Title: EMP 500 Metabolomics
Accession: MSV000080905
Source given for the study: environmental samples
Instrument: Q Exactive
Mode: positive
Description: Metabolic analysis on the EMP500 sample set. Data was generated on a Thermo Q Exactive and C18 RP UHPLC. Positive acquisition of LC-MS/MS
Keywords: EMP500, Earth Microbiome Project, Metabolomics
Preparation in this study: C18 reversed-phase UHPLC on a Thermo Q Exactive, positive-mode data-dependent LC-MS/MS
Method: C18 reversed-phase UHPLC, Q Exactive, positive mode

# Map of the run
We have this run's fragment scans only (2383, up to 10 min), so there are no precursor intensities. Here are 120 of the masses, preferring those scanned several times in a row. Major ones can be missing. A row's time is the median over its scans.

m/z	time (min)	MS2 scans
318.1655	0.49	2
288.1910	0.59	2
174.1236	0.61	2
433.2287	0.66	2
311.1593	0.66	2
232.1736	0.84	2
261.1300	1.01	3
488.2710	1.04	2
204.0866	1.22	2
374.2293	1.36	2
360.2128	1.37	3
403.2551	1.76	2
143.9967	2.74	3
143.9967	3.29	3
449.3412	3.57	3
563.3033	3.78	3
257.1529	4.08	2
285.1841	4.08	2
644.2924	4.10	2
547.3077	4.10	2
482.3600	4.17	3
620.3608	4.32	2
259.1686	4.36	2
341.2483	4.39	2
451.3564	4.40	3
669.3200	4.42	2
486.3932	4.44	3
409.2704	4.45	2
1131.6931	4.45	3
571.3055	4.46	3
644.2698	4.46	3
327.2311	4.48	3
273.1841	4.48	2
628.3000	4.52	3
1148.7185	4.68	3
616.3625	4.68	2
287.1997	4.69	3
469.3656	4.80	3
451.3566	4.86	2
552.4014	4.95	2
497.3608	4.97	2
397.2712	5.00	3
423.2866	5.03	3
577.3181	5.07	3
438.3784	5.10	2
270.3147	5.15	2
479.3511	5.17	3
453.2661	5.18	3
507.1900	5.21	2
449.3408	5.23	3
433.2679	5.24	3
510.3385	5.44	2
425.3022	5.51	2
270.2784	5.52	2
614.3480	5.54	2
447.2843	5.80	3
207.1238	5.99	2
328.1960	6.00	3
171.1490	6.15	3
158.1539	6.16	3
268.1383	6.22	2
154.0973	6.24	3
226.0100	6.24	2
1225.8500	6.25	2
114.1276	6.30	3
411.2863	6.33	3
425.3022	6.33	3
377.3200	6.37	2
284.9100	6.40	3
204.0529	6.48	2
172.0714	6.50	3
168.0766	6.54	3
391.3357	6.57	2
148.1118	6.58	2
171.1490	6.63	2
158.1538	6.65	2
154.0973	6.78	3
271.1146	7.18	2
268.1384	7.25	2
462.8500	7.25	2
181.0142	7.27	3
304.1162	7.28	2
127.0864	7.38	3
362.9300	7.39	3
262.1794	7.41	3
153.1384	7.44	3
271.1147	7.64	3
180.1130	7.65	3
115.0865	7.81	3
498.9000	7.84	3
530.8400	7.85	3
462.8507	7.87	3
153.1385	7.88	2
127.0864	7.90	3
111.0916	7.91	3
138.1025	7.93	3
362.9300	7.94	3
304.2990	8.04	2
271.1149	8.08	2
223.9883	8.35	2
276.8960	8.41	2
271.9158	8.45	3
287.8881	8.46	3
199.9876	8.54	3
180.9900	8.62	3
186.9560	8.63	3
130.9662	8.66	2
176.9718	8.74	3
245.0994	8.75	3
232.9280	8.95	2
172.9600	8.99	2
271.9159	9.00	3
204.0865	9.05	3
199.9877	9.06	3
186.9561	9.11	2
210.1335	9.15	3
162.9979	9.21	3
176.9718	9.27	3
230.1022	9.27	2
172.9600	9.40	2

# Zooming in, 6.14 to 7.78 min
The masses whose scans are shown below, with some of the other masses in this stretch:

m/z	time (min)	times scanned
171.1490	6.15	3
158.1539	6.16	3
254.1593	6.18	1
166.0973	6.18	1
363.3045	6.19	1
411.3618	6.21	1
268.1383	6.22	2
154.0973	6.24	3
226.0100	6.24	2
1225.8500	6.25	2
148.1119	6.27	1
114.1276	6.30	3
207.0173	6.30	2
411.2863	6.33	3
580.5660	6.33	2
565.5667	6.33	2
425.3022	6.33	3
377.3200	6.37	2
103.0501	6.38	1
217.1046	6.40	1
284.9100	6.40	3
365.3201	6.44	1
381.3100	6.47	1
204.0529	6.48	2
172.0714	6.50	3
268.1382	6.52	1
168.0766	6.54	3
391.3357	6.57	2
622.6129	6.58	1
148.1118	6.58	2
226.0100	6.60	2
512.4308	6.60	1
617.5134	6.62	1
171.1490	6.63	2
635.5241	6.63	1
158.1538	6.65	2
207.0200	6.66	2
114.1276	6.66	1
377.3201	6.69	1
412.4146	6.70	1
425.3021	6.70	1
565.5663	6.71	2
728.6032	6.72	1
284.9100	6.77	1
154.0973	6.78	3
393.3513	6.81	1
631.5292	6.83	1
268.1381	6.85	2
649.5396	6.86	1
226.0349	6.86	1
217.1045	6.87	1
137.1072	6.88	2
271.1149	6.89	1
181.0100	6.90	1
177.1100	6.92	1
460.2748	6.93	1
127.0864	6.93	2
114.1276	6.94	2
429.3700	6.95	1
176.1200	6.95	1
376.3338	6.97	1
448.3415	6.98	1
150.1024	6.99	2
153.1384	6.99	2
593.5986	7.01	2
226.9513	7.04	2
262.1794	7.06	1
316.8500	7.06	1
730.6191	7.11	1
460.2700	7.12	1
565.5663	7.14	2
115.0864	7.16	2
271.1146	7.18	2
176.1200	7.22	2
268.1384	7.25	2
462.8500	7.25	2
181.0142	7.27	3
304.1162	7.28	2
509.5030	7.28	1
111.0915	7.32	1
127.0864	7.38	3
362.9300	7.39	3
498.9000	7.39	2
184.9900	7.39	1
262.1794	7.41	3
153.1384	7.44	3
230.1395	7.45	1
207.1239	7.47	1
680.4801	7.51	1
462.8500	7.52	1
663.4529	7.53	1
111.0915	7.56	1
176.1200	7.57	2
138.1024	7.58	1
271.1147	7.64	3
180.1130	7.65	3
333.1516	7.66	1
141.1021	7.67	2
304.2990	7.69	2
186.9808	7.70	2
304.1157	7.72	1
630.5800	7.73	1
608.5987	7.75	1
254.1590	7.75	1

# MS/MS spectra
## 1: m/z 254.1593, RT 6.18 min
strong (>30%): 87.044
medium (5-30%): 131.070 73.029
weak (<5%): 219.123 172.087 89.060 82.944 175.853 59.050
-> Composition C10H24NO6+; not identified further.
Fragment ions:
  m/z 73.029 C3H5O2+
  m/z 87.044 C4H7O2+
  m/z 131.070 C6H11O3+
  m/z 219.123 C10H19O5+ loss of H2O + NH3

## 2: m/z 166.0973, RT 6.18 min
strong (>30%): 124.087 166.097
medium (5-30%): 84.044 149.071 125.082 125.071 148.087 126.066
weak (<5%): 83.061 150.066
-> Composition C8H12N3O+; not identified further.
Fragment ions:
  m/z 83.061 C4H7N2+ loss of C4H5NO
  m/z 84.044 C4H6NO+ loss of C4H6N2
  m/z 124.087 C6H10N3+ loss of C2H2O
  m/z 125.071 C6H9N2O+ loss of C2H3N
  m/z 126.066 C5H8N3O+ loss of C3H4
  m/z 148.087 C8H10N3+ loss of H2O
  m/z 149.071 C8H9N2O+ loss of NH3
  m/z 166.097 precursor

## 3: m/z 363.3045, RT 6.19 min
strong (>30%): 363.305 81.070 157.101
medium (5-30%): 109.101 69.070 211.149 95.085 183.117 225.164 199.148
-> Tentative composition C27H39+.
Fragment ions:
  m/z 69.070 C5H9+
  m/z 81.070 C6H9+
  m/z 95.085 C7H11+
  m/z 109.101 C8H13+
  m/z 157.101 C12H13+
  m/z 183.117 C14H15+
  m/z 199.148 C15H19+
  m/z 211.149 C16H19+
  m/z 225.164 C17H21+
  m/z 363.305 precursor

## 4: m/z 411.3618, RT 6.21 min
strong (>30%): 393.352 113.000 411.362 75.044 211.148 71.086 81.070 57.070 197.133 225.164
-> Composition C29H47O+; not identified further. Likely class: Steroids and steroid derivatives.
Fragment ions:
  m/z 57.070 C4H9+
  m/z 71.086 C5H11+
  m/z 81.070 C6H9+
  m/z 197.133 C15H17+
  m/z 211.148 C16H19+
  m/z 225.164 C17H21+
  m/z 393.352 C29H45+ loss of H2O
  m/z 411.362 precursor

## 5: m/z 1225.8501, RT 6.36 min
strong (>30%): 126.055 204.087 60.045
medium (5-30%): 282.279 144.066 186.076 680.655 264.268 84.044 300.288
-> C63H121N2O20+; most likely C63H120N2O20 as [M+H]+. No structure assigned. Likely class: Sphingolipids.
Fragment ions:
  m/z 60.045 C2H6NO+
  m/z 84.044 C4H6NO+
  m/z 126.055 C6H8NO2+
  m/z 144.066 C6H10NO3+
  m/z 186.076 C8H12NO4+
  m/z 204.087 C8H14NO5+
  m/z 264.268 C18H34N+
  m/z 282.279 C18H36NO+

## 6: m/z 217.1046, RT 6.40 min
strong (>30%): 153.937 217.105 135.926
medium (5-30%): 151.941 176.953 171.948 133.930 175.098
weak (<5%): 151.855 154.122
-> Likely inorganic or metal-containing ion.

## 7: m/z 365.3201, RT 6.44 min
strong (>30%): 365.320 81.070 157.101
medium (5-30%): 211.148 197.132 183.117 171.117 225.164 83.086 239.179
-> C27H41+; most likely C27H44O2 as [M+H-2H2O]+. No structure assigned. Likely class: Steroids and steroid derivatives.
Fragment ions:
  m/z 81.070 C6H9+
  m/z 83.086 C6H11+
  m/z 157.101 C12H13+
  m/z 171.117 C13H15+
  m/z 183.117 C14H15+
  m/z 197.132 C15H17+
  m/z 211.148 C16H19+
  m/z 225.164 C17H21+
  m/z 239.179 C18H23+
  m/z 365.320 precursor

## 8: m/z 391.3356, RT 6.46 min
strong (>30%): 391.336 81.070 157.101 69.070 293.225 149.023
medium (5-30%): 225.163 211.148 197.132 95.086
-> Tentative composition C29H43+. Likely class: Steroids and steroid derivatives.
Fragment ions:
  m/z 69.070 C5H9+
  m/z 81.070 C6H9+
  m/z 95.086 C7H11+
  m/z 157.101 C12H13+
  m/z 197.132 C15H17+
  m/z 211.148 C16H19+
  m/z 225.163 C17H21+
  m/z 293.225 C22H29+ loss of C7H14
  m/z 391.336 precursor

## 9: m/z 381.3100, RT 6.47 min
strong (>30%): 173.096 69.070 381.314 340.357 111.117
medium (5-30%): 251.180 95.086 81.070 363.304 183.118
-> Small ions: 111.117 C8H15+, 95.086 C7H11+, 81.070 C6H9+, 69.070 C5H9+.

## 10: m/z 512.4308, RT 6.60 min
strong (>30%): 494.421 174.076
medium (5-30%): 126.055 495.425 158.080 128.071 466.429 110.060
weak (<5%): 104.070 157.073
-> Tentative composition C30H58NO5+.
Fragment ions:
  m/z 104.070 C4H10NO2+
  m/z 110.060 C6H8NO+
  m/z 126.055 C6H8NO2+
  m/z 128.071 C6H10NO2+
  m/z 158.080 C7H12NO3+
  m/z 174.076 C7H12NO4+
  m/z 494.421 C30H56NO4+ loss of H2O

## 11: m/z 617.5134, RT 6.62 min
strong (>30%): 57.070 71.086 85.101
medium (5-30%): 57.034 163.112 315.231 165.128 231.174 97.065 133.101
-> Tentative composition C39H69O5+.
Fragment ions:
  m/z 57.034 C3H5O+
  m/z 57.070 C4H9+
  m/z 71.086 C5H11+
  m/z 85.101 C6H13+
  m/z 97.065 C6H9O+
  m/z 133.101 C10H13+
  m/z 163.112 C11H15O+
  m/z 165.128 C11H17O+
  m/z 231.174 C16H23O+
  m/z 315.231 C21H31O2+

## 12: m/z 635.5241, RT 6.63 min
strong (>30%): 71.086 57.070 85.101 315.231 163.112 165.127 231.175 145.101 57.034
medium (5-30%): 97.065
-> Formula candidates: C39H71O6+ 0.87. The first would be C39H70O6 as [M+H]+. Under C39H71O6+: fragment formulas: 315.231 C21H31O2+, 231.175 C16H23O+, 165.127 C11H17O+, 163.112 C11H15O+, 145.101 C11H13+, 97.065 C6H9O+, 85.101 C6H13+, 71.086 C5H11+, 57.070 C4H9+, 57.034 C3H5O+.

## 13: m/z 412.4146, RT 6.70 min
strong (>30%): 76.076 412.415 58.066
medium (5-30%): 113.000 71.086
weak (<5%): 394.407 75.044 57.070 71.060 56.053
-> Likely N-(2-hydroxypropyl)tricosanamide, CCCCCCCCCCCCCCCCCCCCCCC(=O)NCC(C)O or a close isomer (C26H53NO2, [M+H]+). Likely class: Fatty Acyls.
Fragment ions:
  m/z 57.070 C4H9+
  m/z 58.066 C3H8N+
  m/z 71.086 C5H11+
  m/z 75.044 C3H7O2+
  m/z 76.076 C3H10NO+
  m/z 412.415 precursor

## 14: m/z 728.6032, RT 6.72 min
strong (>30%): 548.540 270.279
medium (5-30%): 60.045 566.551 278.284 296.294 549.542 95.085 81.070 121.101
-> C42H82NO8+; most likely C42H81NO8 as [M+H]+. No structure assigned.
Fragment ions:
  m/z 60.045 C2H6NO+
  m/z 81.070 C6H9+
  m/z 95.085 C7H11+
  m/z 121.101 C9H13+
  m/z 270.279 C17H36NO+
  m/z 278.284 C19H36N+
  m/z 296.294 C19H38NO+
  m/z 548.540 C36H70NO2+
  m/z 566.551 C36H72NO3+

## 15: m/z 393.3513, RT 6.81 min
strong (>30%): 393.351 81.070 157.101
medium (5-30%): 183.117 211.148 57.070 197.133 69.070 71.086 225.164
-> C29H45+; most likely C29H48O2 as [M+H-2H2O]+. No structure assigned. Likely class: Steroids and steroid derivatives.
Fragment ions:
  m/z 57.070 C4H9+
  m/z 69.070 C5H9+
  m/z 71.086 C5H11+
  m/z 81.070 C6H9+
  m/z 157.101 C12H13+
  m/z 183.117 C14H15+
  m/z 197.133 C15H17+
  m/z 211.148 C16H19+
  m/z 225.164 C17H21+
  m/z 393.351 precursor

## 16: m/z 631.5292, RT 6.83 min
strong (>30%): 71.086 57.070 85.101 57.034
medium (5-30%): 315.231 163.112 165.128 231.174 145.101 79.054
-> Formula candidates: C40H71O5+ 0.85. The first would be C40H70O5 as [M+H]+. Under C40H71O5+: peaks explained: 315.231 C21H31O2+, 231.174 C16H23O+, 165.128 C11H17O+, 163.112 C11H15O+, 145.101 C11H13+, 85.101 C6H13+, 79.054 C6H7+, 71.086 C5H11+, 57.070 C4H9+, 57.034 C3H5O+.

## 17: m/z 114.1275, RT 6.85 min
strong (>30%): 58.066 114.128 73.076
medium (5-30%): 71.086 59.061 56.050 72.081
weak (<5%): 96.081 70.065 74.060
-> C7H16N+; most likely C7H15N as [M+H]+. No structure assigned.
Ranked candidates for C7H15N [M+H]+:
  N-ethenyl-3-methylbutan-1-amine, C=CNCCC(C)C 0.06
  1-(3-methylbutyl)aziridine, CC(C)CCN1CC1 0.05
  not listed 0.89
Fragment ions:
  m/z 56.050 C3H6N+ loss of C4H10
  m/z 58.066 C3H8N+ loss of C4H8
  m/z 70.065 C4H8N+ loss of C3H8
  m/z 71.086 C5H11+ loss of C2H5N
  m/z 72.081 C4H10N+ loss of C3H6
  m/z 114.128 precursor

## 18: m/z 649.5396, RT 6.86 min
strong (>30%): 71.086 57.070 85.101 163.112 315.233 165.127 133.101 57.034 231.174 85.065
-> Formula candidates: C40H73O6+ 0.86. The first would be C40H72O6 as [M+H]+. Under C40H73O6+: peaks explained: 315.233 C21H31O2+, 231.174 C16H23O+, 165.127 C11H17O+, 163.112 C11H15O+, 133.101 C10H13+, 85.101 C6H13+, 85.065 C5H9O+, 71.086 C5H11+, 57.070 C4H9+, 57.034 C3H5O+.

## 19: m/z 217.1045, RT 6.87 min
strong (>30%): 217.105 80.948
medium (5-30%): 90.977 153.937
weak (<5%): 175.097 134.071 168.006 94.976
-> Likely inorganic or metal-containing ion.

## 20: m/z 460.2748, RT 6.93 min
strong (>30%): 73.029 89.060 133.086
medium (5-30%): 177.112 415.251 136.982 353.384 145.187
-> C19H42NO11+; most likely C19H38O11 as [M+NH4]+. No structure assigned. Likely class: Carboxylic acids and derivatives.
Ranked candidates for C19H38O11 [M+NH4]+:
  O=COCCOCCOCCOCCOCCOCCOCCOCCOCCO (in silico) 0.21
  not listed 0.79
Fragment ions:
  m/z 73.029 C3H5O2+
  m/z 89.060 C4H9O2+
  m/z 133.086 C6H13O3+
  m/z 177.112 C8H17O4+

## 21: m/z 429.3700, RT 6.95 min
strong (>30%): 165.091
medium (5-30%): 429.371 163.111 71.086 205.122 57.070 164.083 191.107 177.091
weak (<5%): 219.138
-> Composition C29H49O2+; not identified further. Likely class: Prenol lipids.
Ranked candidates:
  Cc1c(C)c2c(c(C)c1O)C=CC(C)(CCCC(C)CCCC(C)CCCC(C)C)O2 as [M+H]+ 0.12
  Tocopherylquinone, CC1=C(C)C(=O)C(CCC(C)(O)CCCC(C)CCCC(C)CCCC(C)C)=C(C)C1=O as [M+H-H2O]+ 0.09
  Cc1c(C)c2c(c(C)c1O)CCC(C)(CCCC(C)CCCC(C)CCCC(C)(C)O)O2 as [M+H-H2O]+ 0.04
  13-hydroxy-alpha-tocopherol, Cc1c(C)c2c(c(C)c1O)CCC(C)(CCCC(C)CCCC(C)CCCC(C)CO)O2 as [M+H-H2O]+ 0.03
  not listed 0.72
Fragment ions:
  m/z 57.070 C4H9+
  m/z 71.086 C5H11+
  m/z 163.111 C11H15O+
  m/z 165.091 C10H13O2+
  m/z 177.091 C11H13O2+
  m/z 191.107 C12H15O2+
  m/z 205.122 C13H17O2+
  m/z 429.371 precursor

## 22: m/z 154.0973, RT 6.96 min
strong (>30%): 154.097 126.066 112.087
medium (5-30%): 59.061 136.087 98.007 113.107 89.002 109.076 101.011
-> C7H12N3O+; most likely C7H11N3O as [M+H]+. No structure assigned.
Ranked candidates for C7H11N3O [M+H]+:
  N-Acetylhistamine, CC(=O)NCCc1c[nH]cn1 0.34
  not listed 0.66
Fragment ions:
  m/z 59.061 C2H7N2+ loss of C5H5NO
  m/z 109.076 C6H9N2+ loss of CH3NO
  m/z 112.087 C5H10N3+ loss of C2H2O
  m/z 126.066 C5H8N3O+ loss of C2H4
  m/z 136.087 C7H10N3+ loss of H2O
  m/z 154.097 precursor

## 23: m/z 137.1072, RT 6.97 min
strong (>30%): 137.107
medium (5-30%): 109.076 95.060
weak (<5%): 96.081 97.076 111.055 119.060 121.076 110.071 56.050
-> Composition C8H13N2+; not identified further.
Fragment ions:
  m/z 56.050 C3H6N+ loss of C5H7N
  m/z 95.060 C5H7N2+ loss of C3H6
  m/z 96.081 C6H10N+ loss of C2H3N
  m/z 97.076 C5H9N2+ loss of C3H4
  m/z 109.076 C6H9N2+ loss of C2H4
  m/z 121.076 C7H9N2+ loss of CH4
  m/z 137.107 precursor

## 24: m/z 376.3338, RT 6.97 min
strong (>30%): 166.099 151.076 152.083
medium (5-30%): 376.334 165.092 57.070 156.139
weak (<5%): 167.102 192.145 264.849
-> Small ions: 156.139 C9H18NO+, 57.070 C4H9+.

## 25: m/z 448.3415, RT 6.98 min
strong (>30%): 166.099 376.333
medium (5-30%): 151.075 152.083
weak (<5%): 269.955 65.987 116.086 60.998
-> Tentative composition C27H46NO4+.
Fragment ions:
  m/z 151.075 C9H11O2+
  m/z 166.099 C10H14O2+•
  m/z 376.333 C25H44O2+•

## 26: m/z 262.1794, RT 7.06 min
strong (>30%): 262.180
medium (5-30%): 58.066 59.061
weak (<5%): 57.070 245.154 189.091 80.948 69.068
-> Tentative composition C16H24NO2+. This scan alone may not settle the call.
Fragment ions:
  m/z 57.070 C4H9+
  m/z 58.066 C3H8N+
  m/z 189.091 C12H13O2+ loss of C4H11N
  m/z 245.154 C16H21O2+ loss of NH3
  m/z 262.180 precursor

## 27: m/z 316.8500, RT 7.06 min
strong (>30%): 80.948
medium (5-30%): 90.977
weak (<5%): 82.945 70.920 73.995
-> Likely inorganic or metal-containing ion.

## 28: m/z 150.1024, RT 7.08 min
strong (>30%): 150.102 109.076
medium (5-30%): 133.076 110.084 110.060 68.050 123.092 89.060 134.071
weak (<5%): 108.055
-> Composition C8H12N3+; not identified further.
Fragment ions:
  m/z 68.050 C4H6N+ loss of C4H6N2
  m/z 108.055 C5H6N3+ loss of C3H6
  m/z 109.076 C6H9N2+ loss of C2H3N
  m/z 123.092 C7H11N2+ loss of HCN
  m/z 133.076 C8H9N2+ loss of NH3
  m/z 134.071 C7H8N3+ loss of CH4
  m/z 150.102 precursor

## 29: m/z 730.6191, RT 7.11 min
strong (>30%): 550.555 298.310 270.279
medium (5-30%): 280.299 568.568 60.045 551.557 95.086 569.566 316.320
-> C42H84NO8+; most likely C42H83NO8 as [M+H]+. No structure assigned. Likely class: Sphingolipids.
Fragment ions:
  m/z 60.045 C2H6NO+
  m/z 95.086 C7H11+
  m/z 270.279 C17H36NO+
  m/z 280.299 C19H38N+
  m/z 298.310 C19H40NO+
  m/z 316.320 C19H42NO2+
  m/z 550.555 C36H72NO2+
  m/z 568.568 C36H74NO3+
  m/z 569.566 C40H73O+

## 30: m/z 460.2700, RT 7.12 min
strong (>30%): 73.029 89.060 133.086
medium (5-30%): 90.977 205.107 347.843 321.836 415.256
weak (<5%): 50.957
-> Small ions: 89.060 C4H9O2+, 73.029 C3H5O2+. Commonly read as 89.060 (polyethylene glycol unit), though other structures fit. Formula candidates: C26H38NO6+ 0.26.

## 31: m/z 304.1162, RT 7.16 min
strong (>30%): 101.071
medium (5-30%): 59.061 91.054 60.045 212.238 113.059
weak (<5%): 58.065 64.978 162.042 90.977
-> Small ions: 101.071 C4H9N2O+, 91.054 C7H7+, 60.045 C2H6NO+, 59.061 C2H7N2+. Commonly read as 91.054 (benzyl or tropylium), though other structures fit.

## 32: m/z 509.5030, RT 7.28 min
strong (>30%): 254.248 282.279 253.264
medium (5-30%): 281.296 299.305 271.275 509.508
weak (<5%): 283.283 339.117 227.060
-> C32H65N2O2+; most likely C32H64N2O2 as [M+H]+. No structure assigned. Likely class: Fatty Acyls.
Ranked candidates for C32H64N2O2 [M+H]+:
  N-[2-(tetradecanoylamino)ethyl]hexadecanamide, CCCCCCCCCCCCCCCC(=O)NCCNC(=O)CCCCCCCCCCCCC 0.50
  not listed 0.50
Fragment ions:
  m/z 253.264 C16H33N2+
  m/z 254.248 C16H32NO+
  m/z 271.275 C16H35N2O+
  m/z 281.296 C18H37N2+
  m/z 282.279 C18H36NO+
  m/z 299.305 C18H39N2O+
  m/z 509.508 precursor

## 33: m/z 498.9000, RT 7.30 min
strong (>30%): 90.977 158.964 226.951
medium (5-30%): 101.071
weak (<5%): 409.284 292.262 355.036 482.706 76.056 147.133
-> Likely salt cluster ion.

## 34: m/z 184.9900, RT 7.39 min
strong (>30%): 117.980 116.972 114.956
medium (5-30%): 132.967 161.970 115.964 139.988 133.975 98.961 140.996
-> Likely inorganic or metal-containing ion.

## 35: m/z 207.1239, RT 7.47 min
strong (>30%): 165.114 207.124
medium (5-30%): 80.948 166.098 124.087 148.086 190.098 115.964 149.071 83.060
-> Composition C10H15N4O+; not identified further.
Fragment ions:
  m/z 83.060 C4H7N2+
  m/z 124.087 C6H10N3+ loss of C4H5NO
  m/z 148.086 C8H10N3+ loss of C2H5NO
  m/z 149.071 C8H9N2O+ loss of C2H6N2
  m/z 165.114 C8H13N4+ loss of C2H2O
  m/z 166.098 C8H12N3O+ loss of C2H3N
  m/z 190.098 C10H12N3O+ loss of NH3
  m/z 207.124 precursor

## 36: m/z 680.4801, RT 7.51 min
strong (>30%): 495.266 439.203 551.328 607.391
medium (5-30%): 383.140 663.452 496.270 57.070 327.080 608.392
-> Likely Tris(2,4-di-tert-butylphenyl)phosphate, CC(C)(C)c1ccc(OP(=O)(Oc2ccc(C(C)(C)C)cc2C(C)(C)C)Oc2ccc(C(C)(C)C)cc2C(C)(C)C)c(C(C)(C)C)c1 (C42H63O4P, [M+NH4]+). Likely class: Organic phosphoric acids and derivatives.
Ranked candidates for C42H63O4P [M+NH4]+:
  Tris(2,4-di-tert-butylphenyl)phosphate, CC(C)(C)c1ccc(OP(=O)(Oc2ccc(C(C)(C)C)cc2C(C)(C)C)Oc2ccc(C(C)(C)C)cc2C(C)(C)C)c(C(C)(C)C)c1 0.86
  not listed 0.14
Fragment ions:
  m/z 57.070 C4H9+ (*C(C)(C)C)
  m/z 383.140 C22H24O4P+
  m/z 439.203 C26H32O4P+
  m/z 495.266 C30H40O4P+
  m/z 551.328 C34H48O4P+
  m/z 607.391 C38H56O4P+ loss of C4H11N
  m/z 663.452 C42H64O4P+ loss of NH3

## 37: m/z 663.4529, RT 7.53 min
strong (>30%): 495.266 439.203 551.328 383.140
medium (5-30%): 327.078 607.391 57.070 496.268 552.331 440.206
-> Elutes with scan 36, and together they fit one molecule, C42H63O4P, as [M+NH4]+ there and [M+H]+ here. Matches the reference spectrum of Tris(2,4-di-tert-butylphenyl)phosphate. Formula C42H63O4P, ion [M+H]+, structure CC(C)(C)c1ccc(OP(=O)(Oc2ccc(C(C)(C)C)cc2C(C)(C)C)Oc2ccc(C(C)(C)C)cc2C(C)(C)C)c(C(C)(C)C)c1.
Fragment ions:
  m/z 327.078 C18H16O4P+
  m/z 383.140 C22H24O4P+
  m/z 439.203 C26H32O4P+
  m/z 495.266 C30H40O4P+
  m/z 551.328 C34H48O4P+
  m/z 607.391 C38H56O4P+ loss of C4H8

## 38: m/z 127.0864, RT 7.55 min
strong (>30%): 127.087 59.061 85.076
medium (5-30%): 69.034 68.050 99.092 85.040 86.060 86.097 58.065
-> C6H11N2O+; most likely C6H10N2O as [M+H]+. No structure assigned.
Ranked candidates for C6H10N2O [M+H]+:
  2,4-dimethyl-4,5-dihydro-1H-pyrimidin-6-one, CC1=NC(C)CC(=O)N1 0.45
  2-methyl-1,4,5,6-tetrahydro-1,3-diazepin-7-one, CC1=NCCCC(=O)N1 0.06
  not listed 0.49
Fragment ions:
  m/z 58.065 C3H8N+ loss of C3H3NO
  m/z 59.061 C2H7N2+ loss of C4H4O
  m/z 68.050 C4H6N+ loss of C2H5NO
  m/z 69.034 C4H5O+ loss of C2H6N2
  m/z 85.040 C3H5N2O+ loss of C3H6
  m/z 85.076 C4H9N2+ loss of C2H2O
  m/z 86.060 C4H8NO+ loss of C2H3N
  m/z 99.092 C5H11N2+ loss of CO
  m/z 127.087 precursor

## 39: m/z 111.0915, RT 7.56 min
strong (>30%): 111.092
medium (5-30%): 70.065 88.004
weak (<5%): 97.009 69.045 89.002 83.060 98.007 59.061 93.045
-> Composition C6H11N2+; not identified further.
Fragment ions:
  m/z 59.061 C2H7N2+ loss of C4H4
  m/z 69.045 C3H5N2+ loss of C3H6
  m/z 70.065 C4H8N+ loss of C2H3N
  m/z 83.060 C4H7N2+ loss of C2H4
  m/z 111.092 precursor

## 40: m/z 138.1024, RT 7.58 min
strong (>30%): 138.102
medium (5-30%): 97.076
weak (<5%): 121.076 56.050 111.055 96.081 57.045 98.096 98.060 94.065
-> Composition C7H12N3+; not identified further.
Fragment ions:
  m/z 56.050 C3H6N+ loss of C4H6N2
  m/z 57.045 C2H5N2+ loss of C5H7N
  m/z 94.065 C6H8N+ loss of CH4N2
  m/z 96.081 C6H10N+ loss of CH2N2
  m/z 97.076 C5H9N2+ loss of C2H3N
  m/z 98.096 C6H12N+ loss of CN2
  m/z 121.076 C7H9N2+ loss of NH3
  m/z 138.102 precursor

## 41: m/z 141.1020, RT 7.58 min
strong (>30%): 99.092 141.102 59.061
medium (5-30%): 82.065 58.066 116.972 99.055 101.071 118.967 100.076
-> Composition C7H13N2O+; not identified further.
Fragment ions:
  m/z 58.066 C3H8N+ loss of C4H5NO
  m/z 59.061 C2H7N2+ loss of C5H6O
  m/z 82.065 C5H8N+ loss of C2H5NO
  m/z 99.055 C4H7N2O+ loss of C3H6
  m/z 99.092 C5H11N2+ loss of C2H2O
  m/z 100.076 C5H10NO+ loss of C2H3N
  m/z 101.071 C4H9N2O+ loss of C3H4
  m/z 141.102 precursor

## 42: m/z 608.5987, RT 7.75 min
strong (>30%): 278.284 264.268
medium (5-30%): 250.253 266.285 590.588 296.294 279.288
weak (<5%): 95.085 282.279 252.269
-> Lipid: Cer 39:1;O2 (C39H77NO3, [M+H]+).
Fragment ions:
  m/z 250.253 C17H32N+
  m/z 264.268 C18H34N+
  m/z 266.285 C18H36N+
  m/z 278.284 C19H36N+
  m/z 296.294 C19H38NO+
  m/z 590.588 C39H76NO2+ loss of H2O

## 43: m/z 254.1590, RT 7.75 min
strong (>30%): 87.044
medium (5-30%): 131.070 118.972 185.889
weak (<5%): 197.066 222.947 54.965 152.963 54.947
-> Formula candidates: C10H24NO6+ 0.32.

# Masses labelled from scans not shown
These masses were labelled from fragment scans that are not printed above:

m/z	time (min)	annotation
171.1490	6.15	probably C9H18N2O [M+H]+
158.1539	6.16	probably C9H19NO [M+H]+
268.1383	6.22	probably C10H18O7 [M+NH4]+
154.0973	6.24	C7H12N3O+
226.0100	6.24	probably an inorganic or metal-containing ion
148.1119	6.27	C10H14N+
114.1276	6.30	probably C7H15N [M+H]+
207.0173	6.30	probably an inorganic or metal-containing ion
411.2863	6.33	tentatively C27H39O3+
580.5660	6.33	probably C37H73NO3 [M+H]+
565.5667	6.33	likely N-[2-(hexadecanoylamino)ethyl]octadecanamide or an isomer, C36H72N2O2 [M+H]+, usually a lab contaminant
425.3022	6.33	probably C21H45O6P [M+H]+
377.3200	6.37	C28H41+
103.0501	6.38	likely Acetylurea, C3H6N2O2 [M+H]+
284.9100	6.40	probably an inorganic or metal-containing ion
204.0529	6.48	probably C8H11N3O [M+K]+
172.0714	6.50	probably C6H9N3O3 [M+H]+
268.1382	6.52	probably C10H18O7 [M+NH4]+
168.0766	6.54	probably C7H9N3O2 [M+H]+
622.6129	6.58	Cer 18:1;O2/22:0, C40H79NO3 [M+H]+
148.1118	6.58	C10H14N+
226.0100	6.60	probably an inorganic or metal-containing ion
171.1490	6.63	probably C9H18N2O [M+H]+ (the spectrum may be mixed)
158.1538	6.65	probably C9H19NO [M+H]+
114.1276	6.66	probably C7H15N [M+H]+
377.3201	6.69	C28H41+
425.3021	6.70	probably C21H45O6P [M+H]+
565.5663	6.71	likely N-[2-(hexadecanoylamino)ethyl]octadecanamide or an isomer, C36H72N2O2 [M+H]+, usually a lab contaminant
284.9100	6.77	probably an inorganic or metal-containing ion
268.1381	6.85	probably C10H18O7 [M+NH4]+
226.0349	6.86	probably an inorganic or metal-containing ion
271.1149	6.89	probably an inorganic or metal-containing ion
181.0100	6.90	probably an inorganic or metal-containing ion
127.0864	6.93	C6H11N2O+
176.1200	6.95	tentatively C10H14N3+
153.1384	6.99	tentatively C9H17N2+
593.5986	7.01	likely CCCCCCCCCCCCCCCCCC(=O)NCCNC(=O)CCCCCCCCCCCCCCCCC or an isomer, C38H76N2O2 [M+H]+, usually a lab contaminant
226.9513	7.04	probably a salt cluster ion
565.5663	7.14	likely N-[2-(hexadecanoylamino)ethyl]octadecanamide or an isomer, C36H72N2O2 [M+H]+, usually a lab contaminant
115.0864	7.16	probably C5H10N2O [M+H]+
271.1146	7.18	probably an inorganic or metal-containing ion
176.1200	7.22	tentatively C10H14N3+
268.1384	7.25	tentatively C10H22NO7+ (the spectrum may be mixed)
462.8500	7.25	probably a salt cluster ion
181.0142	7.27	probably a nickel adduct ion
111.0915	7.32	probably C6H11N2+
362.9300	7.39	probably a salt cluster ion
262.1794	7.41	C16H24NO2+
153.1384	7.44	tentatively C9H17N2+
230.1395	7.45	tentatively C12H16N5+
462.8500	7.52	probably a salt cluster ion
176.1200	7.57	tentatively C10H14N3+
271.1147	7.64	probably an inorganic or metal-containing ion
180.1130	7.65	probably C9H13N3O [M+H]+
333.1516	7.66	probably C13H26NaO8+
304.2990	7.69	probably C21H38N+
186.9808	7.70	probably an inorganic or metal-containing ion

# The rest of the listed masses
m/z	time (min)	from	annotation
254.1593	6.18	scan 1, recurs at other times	C10H24NO6+ (perhaps background, or a peak's tail)
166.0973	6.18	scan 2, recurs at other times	C8H12N3O+ (perhaps background, or a peak's tail)
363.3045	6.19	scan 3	tentatively C27H39+
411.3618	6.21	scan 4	C29H47O+
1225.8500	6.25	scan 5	probably C63H120N2O20 [M+H]+
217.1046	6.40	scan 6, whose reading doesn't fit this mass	not assigned
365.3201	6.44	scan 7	probably C27H44O2 [M+H-2H2O]+
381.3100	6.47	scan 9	not assigned
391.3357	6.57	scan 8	tentatively C29H43+
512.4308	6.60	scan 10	tentatively C30H58NO5+
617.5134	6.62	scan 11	tentatively C39H69O5+
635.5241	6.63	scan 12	not assigned
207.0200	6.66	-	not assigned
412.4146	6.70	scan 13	likely N-(2-hydroxypropyl)tricosanamide or an isomer, C26H53NO2 [M+H]+
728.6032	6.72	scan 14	probably C42H81NO8 [M+H]+
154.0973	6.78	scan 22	probably C7H11N3O [M+H]+
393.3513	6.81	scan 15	probably C29H48O2 [M+H-2H2O]+
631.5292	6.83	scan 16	not assigned
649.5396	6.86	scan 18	not assigned
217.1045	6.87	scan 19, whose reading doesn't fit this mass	not assigned
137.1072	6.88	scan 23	C8H13N2+
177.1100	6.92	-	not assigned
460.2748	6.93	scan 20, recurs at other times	probably C19H38O11 [M+NH4]+ (perhaps background, or a peak's tail)
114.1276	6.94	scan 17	probably C7H15N [M+H]+
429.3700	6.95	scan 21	C29H49O2+
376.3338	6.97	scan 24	not assigned
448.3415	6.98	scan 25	tentatively C27H46NO4+
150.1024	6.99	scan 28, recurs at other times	C8H12N3+ (perhaps background, or a peak's tail)
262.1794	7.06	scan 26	tentatively C16H24NO2+
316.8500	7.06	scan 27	probably an inorganic or metal-containing ion
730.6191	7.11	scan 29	probably C42H83NO8 [M+H]+
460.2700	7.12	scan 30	not assigned
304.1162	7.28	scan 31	not assigned
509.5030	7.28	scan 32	probably C32H64N2O2 [M+H]+
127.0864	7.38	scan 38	probably C6H10N2O [M+H]+
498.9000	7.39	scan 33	probably a salt cluster ion
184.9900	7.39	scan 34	probably an inorganic or metal-containing ion
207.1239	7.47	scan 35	C10H15N4O+
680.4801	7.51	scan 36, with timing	probably [M+NH4]+ of the molecule that gives 663.4529 (putatively Tris(2,4-di-tert-butylphenyl)phosphate), usually a lab contaminant
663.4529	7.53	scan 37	putatively Tris(2,4-di-tert-butylphenyl)phosphate, C42H63O4P [M+H]+, usually a lab contaminant
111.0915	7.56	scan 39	C6H11N2+
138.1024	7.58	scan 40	C7H12N3+
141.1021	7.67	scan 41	C7H13N2O+
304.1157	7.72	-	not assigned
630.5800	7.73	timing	probably [M+Na]+ of the molecule that gives 608.5987 (Cer 39:1;O2)
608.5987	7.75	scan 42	Cer 39:1;O2, C39H77NO3 [M+H]+
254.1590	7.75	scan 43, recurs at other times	not assigned (perhaps background, or a peak's tail)

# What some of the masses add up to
- At 7.53 min, 2 masses probably come from one molecule, putatively Tris(2,4-di-tert-butylphenyl)phosphate (C42H63O4P), usually a lab contaminant: 663.4529 [M+H]+ and 680.4801 [M+NH4]+.
- At 7.75 min, 2 masses probably come from one molecule, Cer 39:1;O2 (C39H77NO3): 608.5987 [M+H]+ and 630.5800 [M+Na]+.